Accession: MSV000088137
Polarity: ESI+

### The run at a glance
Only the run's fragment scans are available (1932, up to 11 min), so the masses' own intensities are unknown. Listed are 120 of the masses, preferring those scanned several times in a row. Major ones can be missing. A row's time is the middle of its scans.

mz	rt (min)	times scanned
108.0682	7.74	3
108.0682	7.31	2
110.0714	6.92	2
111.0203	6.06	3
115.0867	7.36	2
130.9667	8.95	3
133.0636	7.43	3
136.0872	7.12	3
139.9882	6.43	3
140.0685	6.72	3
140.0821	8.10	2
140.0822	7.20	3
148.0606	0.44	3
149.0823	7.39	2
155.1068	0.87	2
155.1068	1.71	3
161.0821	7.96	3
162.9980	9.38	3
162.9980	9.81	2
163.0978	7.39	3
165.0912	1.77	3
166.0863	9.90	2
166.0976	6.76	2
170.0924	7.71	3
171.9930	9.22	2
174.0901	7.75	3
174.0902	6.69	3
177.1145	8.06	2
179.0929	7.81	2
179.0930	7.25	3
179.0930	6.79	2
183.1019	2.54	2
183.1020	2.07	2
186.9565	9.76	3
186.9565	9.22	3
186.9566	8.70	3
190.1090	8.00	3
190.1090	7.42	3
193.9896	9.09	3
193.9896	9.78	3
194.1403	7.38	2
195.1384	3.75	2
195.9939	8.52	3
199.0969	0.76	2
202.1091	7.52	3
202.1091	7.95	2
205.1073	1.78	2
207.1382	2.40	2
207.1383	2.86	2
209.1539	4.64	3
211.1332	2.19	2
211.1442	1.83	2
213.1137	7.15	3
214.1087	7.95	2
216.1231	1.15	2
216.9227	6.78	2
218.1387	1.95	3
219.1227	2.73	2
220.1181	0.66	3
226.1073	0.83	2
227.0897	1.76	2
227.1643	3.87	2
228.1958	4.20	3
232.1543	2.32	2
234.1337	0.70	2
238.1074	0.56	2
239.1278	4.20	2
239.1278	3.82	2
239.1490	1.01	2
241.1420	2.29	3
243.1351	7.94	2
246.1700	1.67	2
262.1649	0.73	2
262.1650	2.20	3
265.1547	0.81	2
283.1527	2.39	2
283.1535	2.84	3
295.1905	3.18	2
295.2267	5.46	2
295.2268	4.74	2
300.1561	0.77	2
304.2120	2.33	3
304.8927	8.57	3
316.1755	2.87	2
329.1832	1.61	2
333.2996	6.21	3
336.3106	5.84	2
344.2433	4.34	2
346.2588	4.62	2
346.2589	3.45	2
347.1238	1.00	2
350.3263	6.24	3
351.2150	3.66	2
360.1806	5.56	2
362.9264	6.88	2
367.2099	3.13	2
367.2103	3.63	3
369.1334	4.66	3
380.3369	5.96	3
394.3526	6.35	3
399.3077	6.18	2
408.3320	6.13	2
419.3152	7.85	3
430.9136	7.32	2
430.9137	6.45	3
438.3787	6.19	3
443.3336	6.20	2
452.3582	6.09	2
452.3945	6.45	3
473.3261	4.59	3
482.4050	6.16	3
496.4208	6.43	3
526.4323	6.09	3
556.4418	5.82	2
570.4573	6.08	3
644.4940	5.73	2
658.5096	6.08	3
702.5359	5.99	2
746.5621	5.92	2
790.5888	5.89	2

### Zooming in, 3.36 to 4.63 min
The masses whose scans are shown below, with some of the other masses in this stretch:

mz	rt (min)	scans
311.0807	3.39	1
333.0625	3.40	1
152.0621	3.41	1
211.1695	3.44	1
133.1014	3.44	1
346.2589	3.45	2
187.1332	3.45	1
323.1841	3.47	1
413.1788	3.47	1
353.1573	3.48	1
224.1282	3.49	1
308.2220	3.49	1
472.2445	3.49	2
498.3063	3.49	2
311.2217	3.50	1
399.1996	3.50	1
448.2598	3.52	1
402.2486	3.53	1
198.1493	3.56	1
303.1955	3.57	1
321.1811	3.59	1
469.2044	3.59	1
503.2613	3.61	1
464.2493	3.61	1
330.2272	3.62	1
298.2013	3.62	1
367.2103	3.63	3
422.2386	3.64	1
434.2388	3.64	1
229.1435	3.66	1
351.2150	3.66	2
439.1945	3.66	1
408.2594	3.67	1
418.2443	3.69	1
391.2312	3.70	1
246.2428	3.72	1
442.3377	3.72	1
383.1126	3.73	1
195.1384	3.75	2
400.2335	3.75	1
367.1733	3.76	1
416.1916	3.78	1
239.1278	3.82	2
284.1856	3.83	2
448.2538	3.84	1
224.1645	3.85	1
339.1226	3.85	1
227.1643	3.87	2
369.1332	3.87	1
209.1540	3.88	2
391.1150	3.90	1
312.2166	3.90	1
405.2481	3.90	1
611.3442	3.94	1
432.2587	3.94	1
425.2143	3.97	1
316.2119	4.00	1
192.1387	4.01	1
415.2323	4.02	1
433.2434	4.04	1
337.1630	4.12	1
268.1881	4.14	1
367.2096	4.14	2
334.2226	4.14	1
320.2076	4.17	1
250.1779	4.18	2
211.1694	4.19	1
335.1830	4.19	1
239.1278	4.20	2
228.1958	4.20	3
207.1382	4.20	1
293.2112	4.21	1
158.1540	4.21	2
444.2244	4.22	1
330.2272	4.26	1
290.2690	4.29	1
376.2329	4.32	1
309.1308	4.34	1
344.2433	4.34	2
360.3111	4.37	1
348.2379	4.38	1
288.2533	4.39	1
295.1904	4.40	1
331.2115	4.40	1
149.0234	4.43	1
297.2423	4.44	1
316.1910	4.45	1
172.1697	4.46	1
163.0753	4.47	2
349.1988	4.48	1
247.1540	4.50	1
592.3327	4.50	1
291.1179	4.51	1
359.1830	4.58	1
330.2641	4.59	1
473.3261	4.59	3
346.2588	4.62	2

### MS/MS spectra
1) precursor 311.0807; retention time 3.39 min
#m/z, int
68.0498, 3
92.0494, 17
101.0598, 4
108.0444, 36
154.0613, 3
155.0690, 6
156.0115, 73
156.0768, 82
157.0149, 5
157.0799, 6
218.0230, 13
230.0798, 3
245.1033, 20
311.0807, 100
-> Sulfadimethoxine, C12H14N4O4S, [M+H]+, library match (level 2). SMILES COc1cc(NS(=O)(=O)c2ccc(N)cc2)nc(OC)n1 The isomer Sulfadoxine (COc1ncnc(NS(=O)(=O)c2ccc(N)cc2)c1OC) fits about as well. Class: Benzenoids > Benzene and substituted derivatives.
Annotated peaks:
311.0807: C12H15N4O4S+ (precursor)
245.1033: C12H13N4O2+
218.0230: C6H8N3O4S+
156.0768: C6H10N3O2+
156.0115: C6H6NO2S+
154.0613: C6H8N3O2+
108.0444: C6H6NO+
92.0494: C6H6N+

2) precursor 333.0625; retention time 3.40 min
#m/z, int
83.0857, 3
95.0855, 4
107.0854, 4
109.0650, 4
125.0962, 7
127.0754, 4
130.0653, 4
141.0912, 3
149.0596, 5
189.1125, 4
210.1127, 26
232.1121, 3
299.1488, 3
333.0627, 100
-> Elutes with scan 1, and the two masses fit one molecule, C12H14N4O4S, as [M+H]+ there and [M+Na]+ here. So this ion is probably C12H14N4NaO4S+.
Annotated peaks:
333.0627: C12H14N4NaO4S+ (precursor)
149.0596: C9H9O2+
141.0912: C8H13O2+
130.0653: C9H8N+
127.0754: C7H11O2+
125.0962: C8H13O+
109.0650: C7H9O+
107.0854: C8H11+
95.0855: C7H11+
83.0857: C6H11+

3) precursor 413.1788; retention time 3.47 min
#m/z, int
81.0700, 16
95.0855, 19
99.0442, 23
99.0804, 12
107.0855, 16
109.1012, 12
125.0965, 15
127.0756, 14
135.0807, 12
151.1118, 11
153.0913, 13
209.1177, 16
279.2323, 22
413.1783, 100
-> Best ion formula, uncertain: C18H30NaO9+. This ion alone may not settle the call. (p = 0.66).
Annotated peaks:
413.1783: C18H30NaO9+ (precursor)
209.1177: C12H17O3+
153.0913: C9H13O2+
151.1118: C10H15O+
135.0807: C9H11O+
127.0756: C7H11O2+
125.0965: C8H13O+
109.1012: C8H13+
107.0855: C8H11+
99.0804: C6H11O+
99.0442: C5H7O2+
95.0855: C7H11+
81.0700: C6H9+

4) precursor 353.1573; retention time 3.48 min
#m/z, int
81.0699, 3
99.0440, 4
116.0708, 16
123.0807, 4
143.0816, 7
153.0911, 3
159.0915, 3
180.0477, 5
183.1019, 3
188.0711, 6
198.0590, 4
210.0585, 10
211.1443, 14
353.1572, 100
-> By mass alone: 159.0915 C10H11N2+, 143.0816 C6H11N2O2+, 123.0807 C8H11O+, 116.0708 C5H10NO2+, 99.0440 C5H7O2+, 81.0699 C6H9+.

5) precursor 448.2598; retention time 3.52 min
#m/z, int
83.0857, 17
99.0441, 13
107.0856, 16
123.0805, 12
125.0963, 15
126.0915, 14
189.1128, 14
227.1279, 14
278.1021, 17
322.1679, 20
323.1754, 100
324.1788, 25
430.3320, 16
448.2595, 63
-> By mass alone: 126.0915 C7H12NO+, 125.0963 C8H13O+, 123.0805 C8H11O+, 107.0856 C8H11+, 99.0441 C5H7O2+, 83.0857 C6H11+.

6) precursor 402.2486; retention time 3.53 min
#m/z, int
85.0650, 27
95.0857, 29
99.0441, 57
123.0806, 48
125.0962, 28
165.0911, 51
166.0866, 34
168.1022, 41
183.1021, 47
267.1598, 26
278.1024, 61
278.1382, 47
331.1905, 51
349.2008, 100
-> Best ion formula, uncertain: C20H36NO7+. (p = 0.63).
Annotated peaks:
349.2008: C20H29O5+
331.1905: C20H27O4+
267.1598: C15H23O4+
183.1021: C10H15O3+
168.1022: C9H14NO2+
166.0866: C9H12NO2+
165.0911: C10H13O2+
125.0962: C8H13O+
123.0806: C8H11O+
99.0441: C5H7O2+
95.0857: C7H11+
85.0650: C5H9O+

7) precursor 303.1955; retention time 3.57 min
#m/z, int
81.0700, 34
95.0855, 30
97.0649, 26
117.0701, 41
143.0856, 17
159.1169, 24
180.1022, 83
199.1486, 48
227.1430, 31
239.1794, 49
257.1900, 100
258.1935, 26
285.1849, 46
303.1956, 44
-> Likely formula C19H26O3 ([M+H]+, ion C19H27O3+). (p = 0.86).
Annotated peaks:
303.1956: C19H27O3+ (precursor)
285.1849: C19H25O2+
257.1900: C18H25O+
239.1794: C18H23+
227.1430: C16H19O+
199.1486: C15H19+
159.1169: C12H15+
143.0856: C11H11+
117.0701: C9H9+
97.0649: C6H9O+
95.0855: C7H11+
81.0700: C6H9+

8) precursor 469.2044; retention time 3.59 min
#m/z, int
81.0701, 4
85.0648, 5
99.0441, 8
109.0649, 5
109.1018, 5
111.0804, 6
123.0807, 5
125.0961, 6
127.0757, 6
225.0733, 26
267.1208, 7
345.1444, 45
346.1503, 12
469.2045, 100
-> Ion formula C21H34NaO10+; adduct and structure open. This ion alone may not settle the call. (p = 0.97).
Annotated peaks:
469.2045: C21H34NaO10+ (precursor)
267.1208: C12H20NaO5+
225.0733: C9H14NaO5+
127.0757: C7H11O2+
125.0961: C8H13O+
123.0807: C8H11O+
111.0804: C7H11O+
109.1018: C8H13+
109.0649: C7H9O+
99.0441: C5H7O2+
85.0648: C5H9O+
81.0701: C6H9+

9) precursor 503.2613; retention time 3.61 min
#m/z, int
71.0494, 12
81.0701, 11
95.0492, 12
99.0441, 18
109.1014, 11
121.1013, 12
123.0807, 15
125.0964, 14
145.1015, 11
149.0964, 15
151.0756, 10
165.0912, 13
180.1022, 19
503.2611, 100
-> By mass alone: 149.0964 C10H13O+, 145.1015 C11H13+, 125.0964 C8H13O+, 123.0807 C8H11O+, 121.1013 C9H13+, 109.1014 C8H13+, 99.0441 C5H7O2+, 95.0492 C6H7O+, 81.0701 C6H9+, 71.0494 C4H7O+. Candidate ion formulas, none certain: C23H39N2O10+, score 0.22.

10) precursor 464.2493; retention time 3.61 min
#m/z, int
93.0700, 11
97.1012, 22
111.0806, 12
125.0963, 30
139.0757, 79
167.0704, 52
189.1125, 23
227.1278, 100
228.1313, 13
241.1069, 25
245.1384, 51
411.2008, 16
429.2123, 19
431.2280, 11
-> Best ion formula, uncertain: C21H38NO10+.
Annotated peaks:
429.2123: C21H33O9+
411.2008: C21H31O8+
245.1384: C12H21O5+
241.1069: C12H17O5+
227.1278: C12H19O4+
189.1125: C9H17O4+
167.0704: C9H11O3+
139.0757: C8H11O2+
125.0963: C8H13O+
111.0806: C7H11O+
97.1012: C7H13+
93.0700: C7H9+

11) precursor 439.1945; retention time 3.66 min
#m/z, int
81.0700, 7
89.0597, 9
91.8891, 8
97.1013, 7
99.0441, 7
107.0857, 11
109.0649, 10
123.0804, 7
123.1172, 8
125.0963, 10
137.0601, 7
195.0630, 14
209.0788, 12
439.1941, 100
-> Likely formula C20H32O9 ([M+Na]+, ion C20H32NaO9+). A better scan would help confirm this. (p = 0.82).
Annotated peaks:
439.1941: C20H32NaO9+ (precursor)
209.0788: C9H14NaO4+
195.0630: C8H12NaO4+
137.0601: C8H9O2+
125.0963: C8H13O+
123.1172: C9H15+
123.0804: C8H11O+
109.0649: C7H9O+
107.0857: C8H11+
99.0441: C5H7O2+
97.1013: C7H13+
89.0597: C4H9O2+
81.0700: C6H9+

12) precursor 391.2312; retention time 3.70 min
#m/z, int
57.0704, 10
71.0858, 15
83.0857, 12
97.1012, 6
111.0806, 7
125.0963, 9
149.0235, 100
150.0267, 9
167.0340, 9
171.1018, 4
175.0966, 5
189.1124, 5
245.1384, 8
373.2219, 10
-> Best ion formula, uncertain: C19H35O8+.
Annotated peaks:
373.2219: C19H33O7+
245.1384: C12H21O5+
189.1124: C9H17O4+
175.0966: C8H15O4+
167.0340: C8H7O4+
149.0235: C8H5O3+
125.0963: C8H13O+
111.0806: C7H11O+
97.1012: C7H13+
83.0857: C6H11+
71.0858: C5H11+
57.0704: C4H9+

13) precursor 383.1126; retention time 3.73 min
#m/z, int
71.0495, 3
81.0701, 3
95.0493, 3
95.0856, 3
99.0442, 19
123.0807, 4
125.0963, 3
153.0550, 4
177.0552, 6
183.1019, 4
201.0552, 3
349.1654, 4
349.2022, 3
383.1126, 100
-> Candidate ion formulas, none certain: C21H19O7+, score 0.73. Assuming C21H19O7+: fragment formulas: 201.0552 C12H9O3+, 177.0552 C10H9O3+, 153.0550 C8H9O3+, 123.0807 C8H11O+, 99.0442 C5H7O2+, 95.0856 C7H11+, 95.0493 C6H7O+, 81.0701 C6H9+, 71.0495 C4H7O+.

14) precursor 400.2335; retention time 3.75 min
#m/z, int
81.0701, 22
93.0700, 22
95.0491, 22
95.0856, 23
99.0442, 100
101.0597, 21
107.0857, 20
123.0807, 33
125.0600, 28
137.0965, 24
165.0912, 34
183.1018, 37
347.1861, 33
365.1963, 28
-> Likely formula C20H30O7 ([M+NH4]+, ion C20H34NO7+). (p = 0.89).
Annotated peaks:
365.1963: C20H29O6+
347.1861: C20H27O5+
183.1018: C10H15O3+
165.0912: C10H13O2+
137.0965: C9H13O+
125.0600: C7H9O2+
123.0807: C8H11O+
107.0857: C8H11+
101.0597: C5H9O2+
99.0442: C5H7O2+
95.0856: C7H11+
95.0491: C6H7O+
93.0700: C7H9+
81.0701: C6H9+

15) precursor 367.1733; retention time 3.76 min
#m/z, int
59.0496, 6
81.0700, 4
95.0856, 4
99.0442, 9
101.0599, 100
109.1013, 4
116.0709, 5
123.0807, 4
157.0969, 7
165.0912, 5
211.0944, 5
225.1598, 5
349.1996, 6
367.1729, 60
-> Best ion formula, uncertain: C17H28NaO7+. This ion alone may not settle the call. (p = 0.53).
Annotated peaks:
367.1729: C17H28NaO7+ (precursor)
211.0944: C9H16NaO4+
165.0912: C10H13O2+
101.0599: C5H9O2+
99.0442: C5H7O2+
81.0700: C6H9+
59.0496: C3H7O+

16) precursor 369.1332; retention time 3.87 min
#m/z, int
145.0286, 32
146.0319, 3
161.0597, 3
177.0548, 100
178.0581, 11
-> [M+H]+, C21H20O6, COc1cc(C=CC(=O)CC(=O)C=Cc2ccc(O)c(OC)c2)ccc1O, curcumin [level 2]. (Phenylpropanoids and polyketides > Diarylheptanoids).
Annotated peaks:
177.0548: C10H9O3+ feruloyl acylium
161.0597: C10H9O2+
145.0286: C9H5O2+

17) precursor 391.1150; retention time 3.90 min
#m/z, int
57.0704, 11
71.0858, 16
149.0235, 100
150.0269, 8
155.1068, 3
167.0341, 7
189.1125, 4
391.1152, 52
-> Comes out with scan 16, and together they fit one molecule, C21H20O6, as [M+H]+ there and [M+Na]+ here. That would make the ion C21H20NaO6+.
Annotated peaks:
391.1152: C21H20NaO6+ (precursor)
167.0341: C8H7O4+
149.0235: C8H5O3+
71.0858: C5H11+
57.0704: C4H9+
Candidates for C21H20O6 [M+Na]+, with the chance of each:
curcumin, COc1cc(C=CC(=O)CC(=O)C=Cc2ccc(O)c(OC)c2)ccc1O, p=18%
something else, p=82%

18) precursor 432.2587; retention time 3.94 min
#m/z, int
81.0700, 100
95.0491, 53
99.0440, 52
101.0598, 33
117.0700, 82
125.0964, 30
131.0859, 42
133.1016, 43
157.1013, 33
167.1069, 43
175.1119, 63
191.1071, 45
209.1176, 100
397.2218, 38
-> Likely formula C21H34O8 ([M+NH4]+, ion C21H38NO8+). A better scan would help confirm this. (p = 0.91).
Annotated peaks:
397.2218: C21H33O7+
209.1176: C12H17O3+
191.1071: C12H15O2+
175.1119: C12H15O+
167.1069: C10H15O2+
157.1013: C12H13+
133.1016: C10H13+
131.0859: C10H11+
125.0964: C8H13O+
117.0700: C9H9+
101.0598: C5H9O2+
99.0440: C5H7O2+
95.0491: C6H7O+
81.0700: C6H9+

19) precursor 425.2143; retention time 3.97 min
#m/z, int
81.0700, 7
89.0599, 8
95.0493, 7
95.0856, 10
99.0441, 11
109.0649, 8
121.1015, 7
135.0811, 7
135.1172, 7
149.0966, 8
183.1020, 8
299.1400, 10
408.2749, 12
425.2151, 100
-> Best ion formula, uncertain: C20H34NaO8+. This ion alone may not settle the call. (p = 0.61).
Annotated peaks:
425.2151: C20H34NaO8+ (precursor)
183.1020: C10H15O3+
149.0966: C10H13O+
135.1172: C10H15+
135.0811: C9H11O+
121.1015: C9H13+
109.0649: C7H9O+
99.0441: C5H7O2+
95.0856: C7H11+
95.0493: C6H7O+
89.0599: C4H9O2+
81.0700: C6H9+

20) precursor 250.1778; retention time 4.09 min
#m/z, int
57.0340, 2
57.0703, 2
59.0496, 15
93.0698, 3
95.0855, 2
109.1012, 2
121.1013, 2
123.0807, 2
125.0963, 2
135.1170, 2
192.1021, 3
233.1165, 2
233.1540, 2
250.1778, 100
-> [M+Na]+ of C13H25NO2; a weak lead is 13-aminotridec-8-enoic acid, NCCCCC=CCCCCCCC(=O)O or something close to it. (p = 0.61). Likely class: Fatty Acyls. This ion alone may not settle the call.
Annotated peaks:
250.1778: C13H25NNaO2+ (precursor)
135.1170: C10H15+
125.0963: C8H13O+
123.0807: C8H11O+
121.1013: C9H13+
109.1012: C8H13+
95.0855: C7H11+
93.0698: C7H9+
59.0496: C3H7O+
57.0703: C4H9+
57.0340: C3H5O+

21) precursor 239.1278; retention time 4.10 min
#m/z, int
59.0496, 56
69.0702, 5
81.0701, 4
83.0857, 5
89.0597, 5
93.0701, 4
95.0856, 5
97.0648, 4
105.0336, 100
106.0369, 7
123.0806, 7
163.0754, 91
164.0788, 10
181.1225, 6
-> Likely formula C13H18O4 ([M+H]+, ion C13H19O4+). (p = 0.96). Likely class: Benzene and substituted derivatives.
Annotated peaks:
181.1225: C11H17O2+
163.0754: C10H11O2+
123.0806: C8H11O+
105.0336: C7H5O+
97.0648: C6H9O+
95.0856: C7H11+
93.0701: C7H9+
89.0597: C4H9O2+
83.0857: C6H11+
81.0701: C6H9+
69.0702: C5H9+
59.0496: C3H7O+
Candidates for C13H18O4 [M+H]+, with the chance of each:
1-(2-hydroxypropoxy)propan-2-yl benzoate, CC(O)COCC(C)OC(=O)c1ccccc1, p=10%
something else, p=90%

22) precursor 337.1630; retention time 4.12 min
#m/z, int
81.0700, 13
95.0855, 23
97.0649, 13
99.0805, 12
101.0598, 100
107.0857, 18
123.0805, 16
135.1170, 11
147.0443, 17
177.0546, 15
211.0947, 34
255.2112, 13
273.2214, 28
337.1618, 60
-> Likely formula C16H26O6 ([M+Na]+, ion C16H26NaO6+). A better scan would help confirm this. (p = 0.77).
Annotated peaks:
337.1618: C16H26NaO6+ (precursor)
211.0947: C9H16NaO4+
177.0546: C10H9O3+
147.0443: C9H7O2+
135.1170: C10H15+
123.0805: C8H11O+
107.0857: C8H11+
101.0598: C5H9O2+
99.0805: C6H11O+
97.0649: C6H9O+
95.0855: C7H11+
81.0700: C6H9+

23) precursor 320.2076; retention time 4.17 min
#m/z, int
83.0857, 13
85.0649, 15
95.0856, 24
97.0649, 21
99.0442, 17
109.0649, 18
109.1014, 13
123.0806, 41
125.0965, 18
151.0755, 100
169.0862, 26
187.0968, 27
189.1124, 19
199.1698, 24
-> Best ion formula, uncertain: C15H30NO6+. This ion alone may not settle the call. (p = 0.80).
Annotated peaks:
199.1698: C12H23O2+
189.1124: C9H17O4+
187.0968: C9H15O4+
169.0862: C9H13O3+
151.0755: C9H11O2+
125.0965: C8H13O+
123.0806: C8H11O+
109.1014: C8H13+
109.0649: C7H9O+
99.0442: C5H7O2+
97.0649: C6H9O+
95.0856: C7H11+
85.0649: C5H9O+
83.0857: C6H11+

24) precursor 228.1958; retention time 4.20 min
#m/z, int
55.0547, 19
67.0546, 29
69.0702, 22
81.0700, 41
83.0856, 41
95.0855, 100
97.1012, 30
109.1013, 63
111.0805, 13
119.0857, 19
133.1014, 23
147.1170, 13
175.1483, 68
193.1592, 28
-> Comes out with scan 20, and together they fit one molecule, C13H25NO2, as [M+Na]+ there and [M+H]+ here. That would make the ion C13H26NO2+.
Annotated peaks:
193.1592: C13H21O+
175.1483: C13H19+
147.1170: C11H15+
133.1014: C10H13+
119.0857: C9H11+
111.0805: C7H11O+
109.1013: C8H13+
97.1012: C7H13+
95.0855: C7H11+
83.0856: C6H11+
81.0700: C6H9+
69.0702: C5H9+
67.0546: C5H7+
55.0547: C4H7+

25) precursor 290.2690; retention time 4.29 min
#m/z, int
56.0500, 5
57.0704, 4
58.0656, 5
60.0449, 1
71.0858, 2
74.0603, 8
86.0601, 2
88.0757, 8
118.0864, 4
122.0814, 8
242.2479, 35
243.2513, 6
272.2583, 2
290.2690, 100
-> Likely formula C16H35NO3 ([M+H]+, ion C16H36NO3+). (p = 0.90). Likely class: Organonitrogen compounds.
Annotated peaks:
290.2690: C16H36NO3+ (precursor)
272.2583: C16H34NO2+
242.2479: C15H32NO+
122.0814: C4H12NO3+
118.0864: C5H12NO2+
88.0757: C4H10NO+
86.0601: C4H8NO+
74.0603: C3H8NO+
71.0858: C5H11+
58.0656: C3H8N+
57.0704: C4H9+
56.0500: C3H6N+
Candidates for C16H35NO3 [M+H]+, with the chance of each:
N,N-bis(2-hydroxyethyl)dodecan-1-amine oxide, CCCCCCCCCCCC[N+]([O-])(CCO)CCO, p=49%
something else, p=51%

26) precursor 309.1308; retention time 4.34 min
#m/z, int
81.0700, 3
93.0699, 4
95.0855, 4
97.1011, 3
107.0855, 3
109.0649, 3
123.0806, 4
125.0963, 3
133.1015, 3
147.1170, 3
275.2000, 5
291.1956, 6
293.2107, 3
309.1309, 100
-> Best ion formula, uncertain: C14H22NaO6+. This ion alone may not settle the call. (p = 0.82).
Annotated peaks:
309.1309: C14H22NaO6+ (precursor)
147.1170: C11H15+
133.1015: C10H13+
125.0963: C8H13O+
123.0806: C8H11O+
109.0649: C7H9O+
107.0855: C8H11+
97.1011: C7H13+
95.0855: C7H11+
93.0699: C7H9+
81.0700: C6H9+

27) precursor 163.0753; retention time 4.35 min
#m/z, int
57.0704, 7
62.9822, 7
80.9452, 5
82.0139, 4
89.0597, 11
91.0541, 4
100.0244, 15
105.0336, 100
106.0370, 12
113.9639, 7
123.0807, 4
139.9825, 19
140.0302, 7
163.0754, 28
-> Ion formula C10H11O2+; adduct and structure open. (p = 0.94).
Annotated peaks:
163.0754: C10H11O2+ (precursor)
105.0336: C7H5O+
91.0541: C7H7+

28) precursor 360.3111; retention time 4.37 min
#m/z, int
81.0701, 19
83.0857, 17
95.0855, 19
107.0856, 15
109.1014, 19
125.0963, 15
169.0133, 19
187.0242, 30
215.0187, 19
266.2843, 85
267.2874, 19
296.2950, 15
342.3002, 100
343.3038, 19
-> Best ion formula, uncertain: C20H42NO4+. (p = 0.86).
Annotated peaks:
342.3002: C20H40NO3+
296.2950: C19H38NO+
266.2843: C18H36N+
125.0963: C8H13O+
109.1014: C8H13+
107.0856: C8H11+
95.0855: C7H11+
83.0857: C6H11+
81.0701: C6H9+

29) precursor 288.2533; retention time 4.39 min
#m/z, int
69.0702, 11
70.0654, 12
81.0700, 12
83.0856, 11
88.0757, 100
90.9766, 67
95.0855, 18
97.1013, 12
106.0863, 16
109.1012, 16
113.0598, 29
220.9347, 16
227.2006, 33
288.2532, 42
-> Likely formula C16H33NO3 ([M+H]+, ion C16H34NO3+). (p = 0.74).
Annotated peaks:
288.2532: C16H34NO3+ (precursor)
227.2006: C14H27O2+
113.0598: C6H9O2+
109.1012: C8H13+
106.0863: C4H12NO2+
97.1013: C7H13+
95.0855: C7H11+
88.0757: C4H10NO+
83.0856: C6H11+
81.0700: C6H9+
70.0654: C4H8N+
69.0702: C5H9+

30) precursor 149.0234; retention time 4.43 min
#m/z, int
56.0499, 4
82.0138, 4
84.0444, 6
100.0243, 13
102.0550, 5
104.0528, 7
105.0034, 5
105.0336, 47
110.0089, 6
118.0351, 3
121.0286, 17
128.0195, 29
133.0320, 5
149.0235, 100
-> Ion formula C8H5O3+; adduct and structure open. Possibly formed in the source.

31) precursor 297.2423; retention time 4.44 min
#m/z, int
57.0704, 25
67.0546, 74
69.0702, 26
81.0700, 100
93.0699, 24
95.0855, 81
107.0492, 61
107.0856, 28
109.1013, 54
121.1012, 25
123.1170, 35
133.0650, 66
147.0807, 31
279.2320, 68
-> Ion formula C18H33O3+; adduct and structure open. (p = 1.00).
Annotated peaks:
279.2320: C18H31O2+
147.0807: C10H11O+
133.0650: C9H9O+
123.1170: C9H15+
121.1012: C9H13+
109.1013: C8H13+
107.0856: C8H11+
107.0492: C7H7O+
95.0855: C7H11+
93.0699: C7H9+
81.0700: C6H9+
69.0702: C5H9+
67.0546: C5H7+
57.0704: C4H9+

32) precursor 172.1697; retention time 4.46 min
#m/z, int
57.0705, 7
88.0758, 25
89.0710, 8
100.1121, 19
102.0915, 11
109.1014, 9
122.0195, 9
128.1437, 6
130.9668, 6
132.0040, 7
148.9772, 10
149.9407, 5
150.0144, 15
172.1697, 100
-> Likely formula C10H21NO ([M+H]+, ion C10H22NO+). (p = 0.94).
Annotated peaks:
172.1697: C10H22NO+ (precursor)
128.1437: C8H18N+
109.1014: C8H13+
102.0915: C5H12NO+
100.1121: C6H14N+
88.0758: C4H10NO+
57.0705: C4H9+
Candidates for C10H21NO [M+H]+, with the chance of each:
N,N-Dimethyloctanamide, CCCCCCCC(=O)N(C)C, p=8%
N-pentylpentanamide, CCCCCNC(=O)CCCC, p=5%
Decanamide, CCCCCCCCCC(N)=O, p=5%
something else, p=82%

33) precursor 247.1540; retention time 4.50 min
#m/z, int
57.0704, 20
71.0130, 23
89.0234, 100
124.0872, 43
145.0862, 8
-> Tentatively dibutyl (s)-malate, CCCCOC(=O)CC(O)C(=O)OCCCC (C12H22O5, [M+H]+). (p = 0.67). Likely class: Hydroxy acids and derivatives.
Annotated peaks:
145.0862: C7H13O3+
89.0234: C3H5O3+
71.0130: C3H3O2+
57.0704: C4H9+
Candidates for C12H22O5 [M+H]+, with the chance of each:
dibutyl (s)-malate, CCCCOC(=O)CC(O)C(=O)OCCCC, p=67%
something else, p=33%

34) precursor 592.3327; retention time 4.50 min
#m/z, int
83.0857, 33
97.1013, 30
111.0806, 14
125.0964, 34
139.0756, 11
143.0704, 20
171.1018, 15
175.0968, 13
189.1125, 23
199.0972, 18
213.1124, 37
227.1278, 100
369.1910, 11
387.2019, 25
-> Best ion formula, uncertain: C28H50NO12+.
Annotated peaks:
387.2019: C19H31O8+
369.1910: C19H29O7+
227.1278: C12H19O4+
213.1124: C11H17O4+
199.0972: C10H15O4+
189.1125: C9H17O4+
175.0968: C8H15O4+
171.1018: C9H15O3+
143.0704: C7H11O3+
139.0756: C8H11O2+
125.0964: C8H13O+
111.0806: C7H11O+
97.1013: C7H13+
83.0857: C6H11+

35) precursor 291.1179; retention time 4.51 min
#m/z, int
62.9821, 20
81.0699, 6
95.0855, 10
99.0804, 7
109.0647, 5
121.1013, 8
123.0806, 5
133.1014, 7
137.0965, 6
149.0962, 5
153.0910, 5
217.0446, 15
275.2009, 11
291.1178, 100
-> Elutes with scan 33, and the two masses fit one molecule, C12H22O5, as [M+H]+ there and [M+2Na-H]+ here. Without that clue: By mass alone: 149.0962 C10H13O+, 137.0965 C9H13O+, 133.1014 C10H13+, 123.0806 C8H11O+, 121.1013 C9H13+, 109.0647 C7H9O+, 99.0804 C6H11O+, 95.0855 C7H11+, 81.0699 C6H9+.

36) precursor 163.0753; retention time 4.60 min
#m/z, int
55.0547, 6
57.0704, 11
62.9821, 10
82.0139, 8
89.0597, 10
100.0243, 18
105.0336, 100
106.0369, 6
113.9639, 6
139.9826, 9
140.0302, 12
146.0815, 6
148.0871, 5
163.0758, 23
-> Ion formula C10H11O2+; adduct and structure open. (p = 0.94).
Annotated peaks:
163.0758: C10H11O2+ (precursor)
105.0336: C7H5O+
55.0547: C4H7+

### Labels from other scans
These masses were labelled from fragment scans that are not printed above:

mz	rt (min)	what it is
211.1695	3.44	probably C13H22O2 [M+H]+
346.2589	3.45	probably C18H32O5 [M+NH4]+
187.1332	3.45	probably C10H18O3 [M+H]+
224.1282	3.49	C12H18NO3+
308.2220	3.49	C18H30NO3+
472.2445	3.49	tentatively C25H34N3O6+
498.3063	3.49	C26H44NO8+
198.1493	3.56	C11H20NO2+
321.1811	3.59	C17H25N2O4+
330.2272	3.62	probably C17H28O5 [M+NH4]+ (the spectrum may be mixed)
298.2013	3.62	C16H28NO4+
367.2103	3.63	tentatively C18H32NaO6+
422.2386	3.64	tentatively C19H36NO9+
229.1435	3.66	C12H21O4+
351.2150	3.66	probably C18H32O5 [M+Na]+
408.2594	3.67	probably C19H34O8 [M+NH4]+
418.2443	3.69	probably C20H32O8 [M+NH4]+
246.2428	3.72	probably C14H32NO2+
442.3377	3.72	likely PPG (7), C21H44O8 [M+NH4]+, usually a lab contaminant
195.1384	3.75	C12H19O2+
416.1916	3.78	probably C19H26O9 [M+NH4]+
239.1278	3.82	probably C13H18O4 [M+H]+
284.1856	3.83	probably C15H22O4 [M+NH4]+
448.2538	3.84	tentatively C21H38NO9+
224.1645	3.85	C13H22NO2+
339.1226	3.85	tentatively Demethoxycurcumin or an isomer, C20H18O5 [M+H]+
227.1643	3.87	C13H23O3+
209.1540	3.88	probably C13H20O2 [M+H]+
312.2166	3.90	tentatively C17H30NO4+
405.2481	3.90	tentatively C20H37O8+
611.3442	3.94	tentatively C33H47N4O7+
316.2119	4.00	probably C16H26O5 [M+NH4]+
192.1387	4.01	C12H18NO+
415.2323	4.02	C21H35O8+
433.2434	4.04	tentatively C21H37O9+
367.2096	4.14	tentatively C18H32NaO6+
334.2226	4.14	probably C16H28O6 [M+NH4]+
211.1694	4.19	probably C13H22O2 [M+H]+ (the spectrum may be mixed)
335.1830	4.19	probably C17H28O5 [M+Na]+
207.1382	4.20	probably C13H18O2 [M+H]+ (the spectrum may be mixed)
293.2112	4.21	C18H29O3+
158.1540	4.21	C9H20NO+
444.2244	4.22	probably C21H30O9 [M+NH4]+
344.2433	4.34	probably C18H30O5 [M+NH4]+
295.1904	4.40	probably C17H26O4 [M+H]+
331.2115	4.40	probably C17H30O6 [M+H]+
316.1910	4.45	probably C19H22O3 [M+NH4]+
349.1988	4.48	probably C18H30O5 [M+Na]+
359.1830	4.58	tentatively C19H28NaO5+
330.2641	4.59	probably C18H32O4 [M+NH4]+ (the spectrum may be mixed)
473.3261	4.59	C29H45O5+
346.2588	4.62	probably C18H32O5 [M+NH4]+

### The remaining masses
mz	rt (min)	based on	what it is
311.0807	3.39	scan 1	putatively Sulfadimethoxine or an isomer, C12H14N4O4S [M+H]+, often an added standard
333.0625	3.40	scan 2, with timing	probably [M+Na]+ of the molecule that gives 311.0807 (putatively Sulfadimethoxine or an isomer), often an added standard
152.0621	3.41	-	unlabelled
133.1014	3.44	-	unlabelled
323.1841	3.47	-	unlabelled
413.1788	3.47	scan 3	tentatively C18H30NaO9+
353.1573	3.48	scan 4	unlabelled
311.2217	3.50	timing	probably [M+H-H2O]+ of the molecule that gives 346.2589 (C18H32O5)
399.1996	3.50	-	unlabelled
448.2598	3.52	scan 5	unlabelled
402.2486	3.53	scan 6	tentatively C20H36NO7+
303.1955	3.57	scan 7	probably C19H26O3 [M+H]+
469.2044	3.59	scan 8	probably C21H34NaO10+
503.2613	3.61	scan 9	unlabelled
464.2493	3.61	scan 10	tentatively C21H38NO10+
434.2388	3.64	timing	probably [M+NH4]+ of the molecule that gives 439.1945 (C20H32O9)
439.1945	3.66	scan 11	probably C20H32O9 [M+Na]+
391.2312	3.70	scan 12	tentatively C19H35O8+
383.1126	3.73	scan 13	unlabelled
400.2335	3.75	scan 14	probably C20H30O7 [M+NH4]+
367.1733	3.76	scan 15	tentatively C17H28NaO7+
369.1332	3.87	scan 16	putatively curcumin, C21H20O6 [M+H]+
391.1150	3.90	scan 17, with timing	probably [M+Na]+ of the molecule that gives 369.1332 (putatively curcumin)
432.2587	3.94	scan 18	probably C21H34O8 [M+NH4]+
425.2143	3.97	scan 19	tentatively C20H34NaO8+
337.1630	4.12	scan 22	probably C16H26O6 [M+Na]+
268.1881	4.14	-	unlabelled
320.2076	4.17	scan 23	tentatively C15H30NO6+
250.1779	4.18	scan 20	tentatively 13-aminotridec-8-enoic acid or an isomer, C13H25NO2 [M+Na]+
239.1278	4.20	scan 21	probably C13H18O4 [M+H]+
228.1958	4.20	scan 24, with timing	probably [M+H]+ of the molecule that gives 250.1779 (tentatively 13-aminotridec-8-enoic acid or an isomer)
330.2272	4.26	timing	probably [M+NH4]+ of the molecule that gives 335.1830 (C17H28O5)
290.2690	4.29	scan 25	probably C16H35NO3 [M+H]+
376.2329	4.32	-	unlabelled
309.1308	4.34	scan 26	tentatively C14H22NaO6+
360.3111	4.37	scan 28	tentatively C20H42NO4+
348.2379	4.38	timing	probably [M+NH4]+ of the molecule that gives 331.2115 (C17H30O6)
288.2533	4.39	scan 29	probably C16H33NO3 [M+H]+
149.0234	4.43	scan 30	probably C8H5O3+
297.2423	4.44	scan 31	C18H33O3+
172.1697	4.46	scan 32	probably C10H21NO [M+H]+
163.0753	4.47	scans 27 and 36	C10H11O2+
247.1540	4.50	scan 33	tentatively dibutyl (s)-malate, C12H22O5 [M+H]+, usually a lab contaminant
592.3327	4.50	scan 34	tentatively C28H50NO12+
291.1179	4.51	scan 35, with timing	probably [M+2Na-H]+ of the molecule that gives 247.1540 (tentatively dibutyl (s)-malate), usually a lab contaminant

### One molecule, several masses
- At 3.39 min, 2 masses probably come from one molecule, putatively Sulfadimethoxine or an isomer (C12H14N4O4S), often an added standard: 311.0807 [M+H]+ and 333.0625 [M+Na]+.
- At 3.45 min, 2 masses probably come from one molecule, C18H32O5: 346.2589 [M+NH4]+ and 311.2217 [M+H-H2O]+.
- At 3.66 min, 2 masses probably come from one molecule, C20H32O9: 439.1945 [M+Na]+ and 434.2388 [M+NH4]+.
- At 3.87 min, 2 masses probably come from one molecule, putatively curcumin (C21H20O6): 369.1332 [M+H]+ and 391.1150 [M+Na]+.
- At 4.18 min, 2 masses probably come from one molecule, tentatively 13-aminotridec-8-enoic acid or an isomer (C13H25NO2): 250.1779 [M+Na]+ and 228.1958 [M+H]+.
- At 4.19 min, 2 masses probably come from one molecule, C17H28O5: 335.1830 [M+Na]+ and 330.2272 [M+NH4]+.
- At 4.40 min, 2 masses probably come from one molecule, C17H30O6: 331.2115 [M+H]+ and 348.2379 [M+NH4]+.
- At 4.50 min, 2 masses probably come from one molecule, tentatively dibutyl (s)-malate (C12H22O5), usually a lab contaminant: 247.1540 [M+H]+ and 291.1179 [M+2Na-H]+.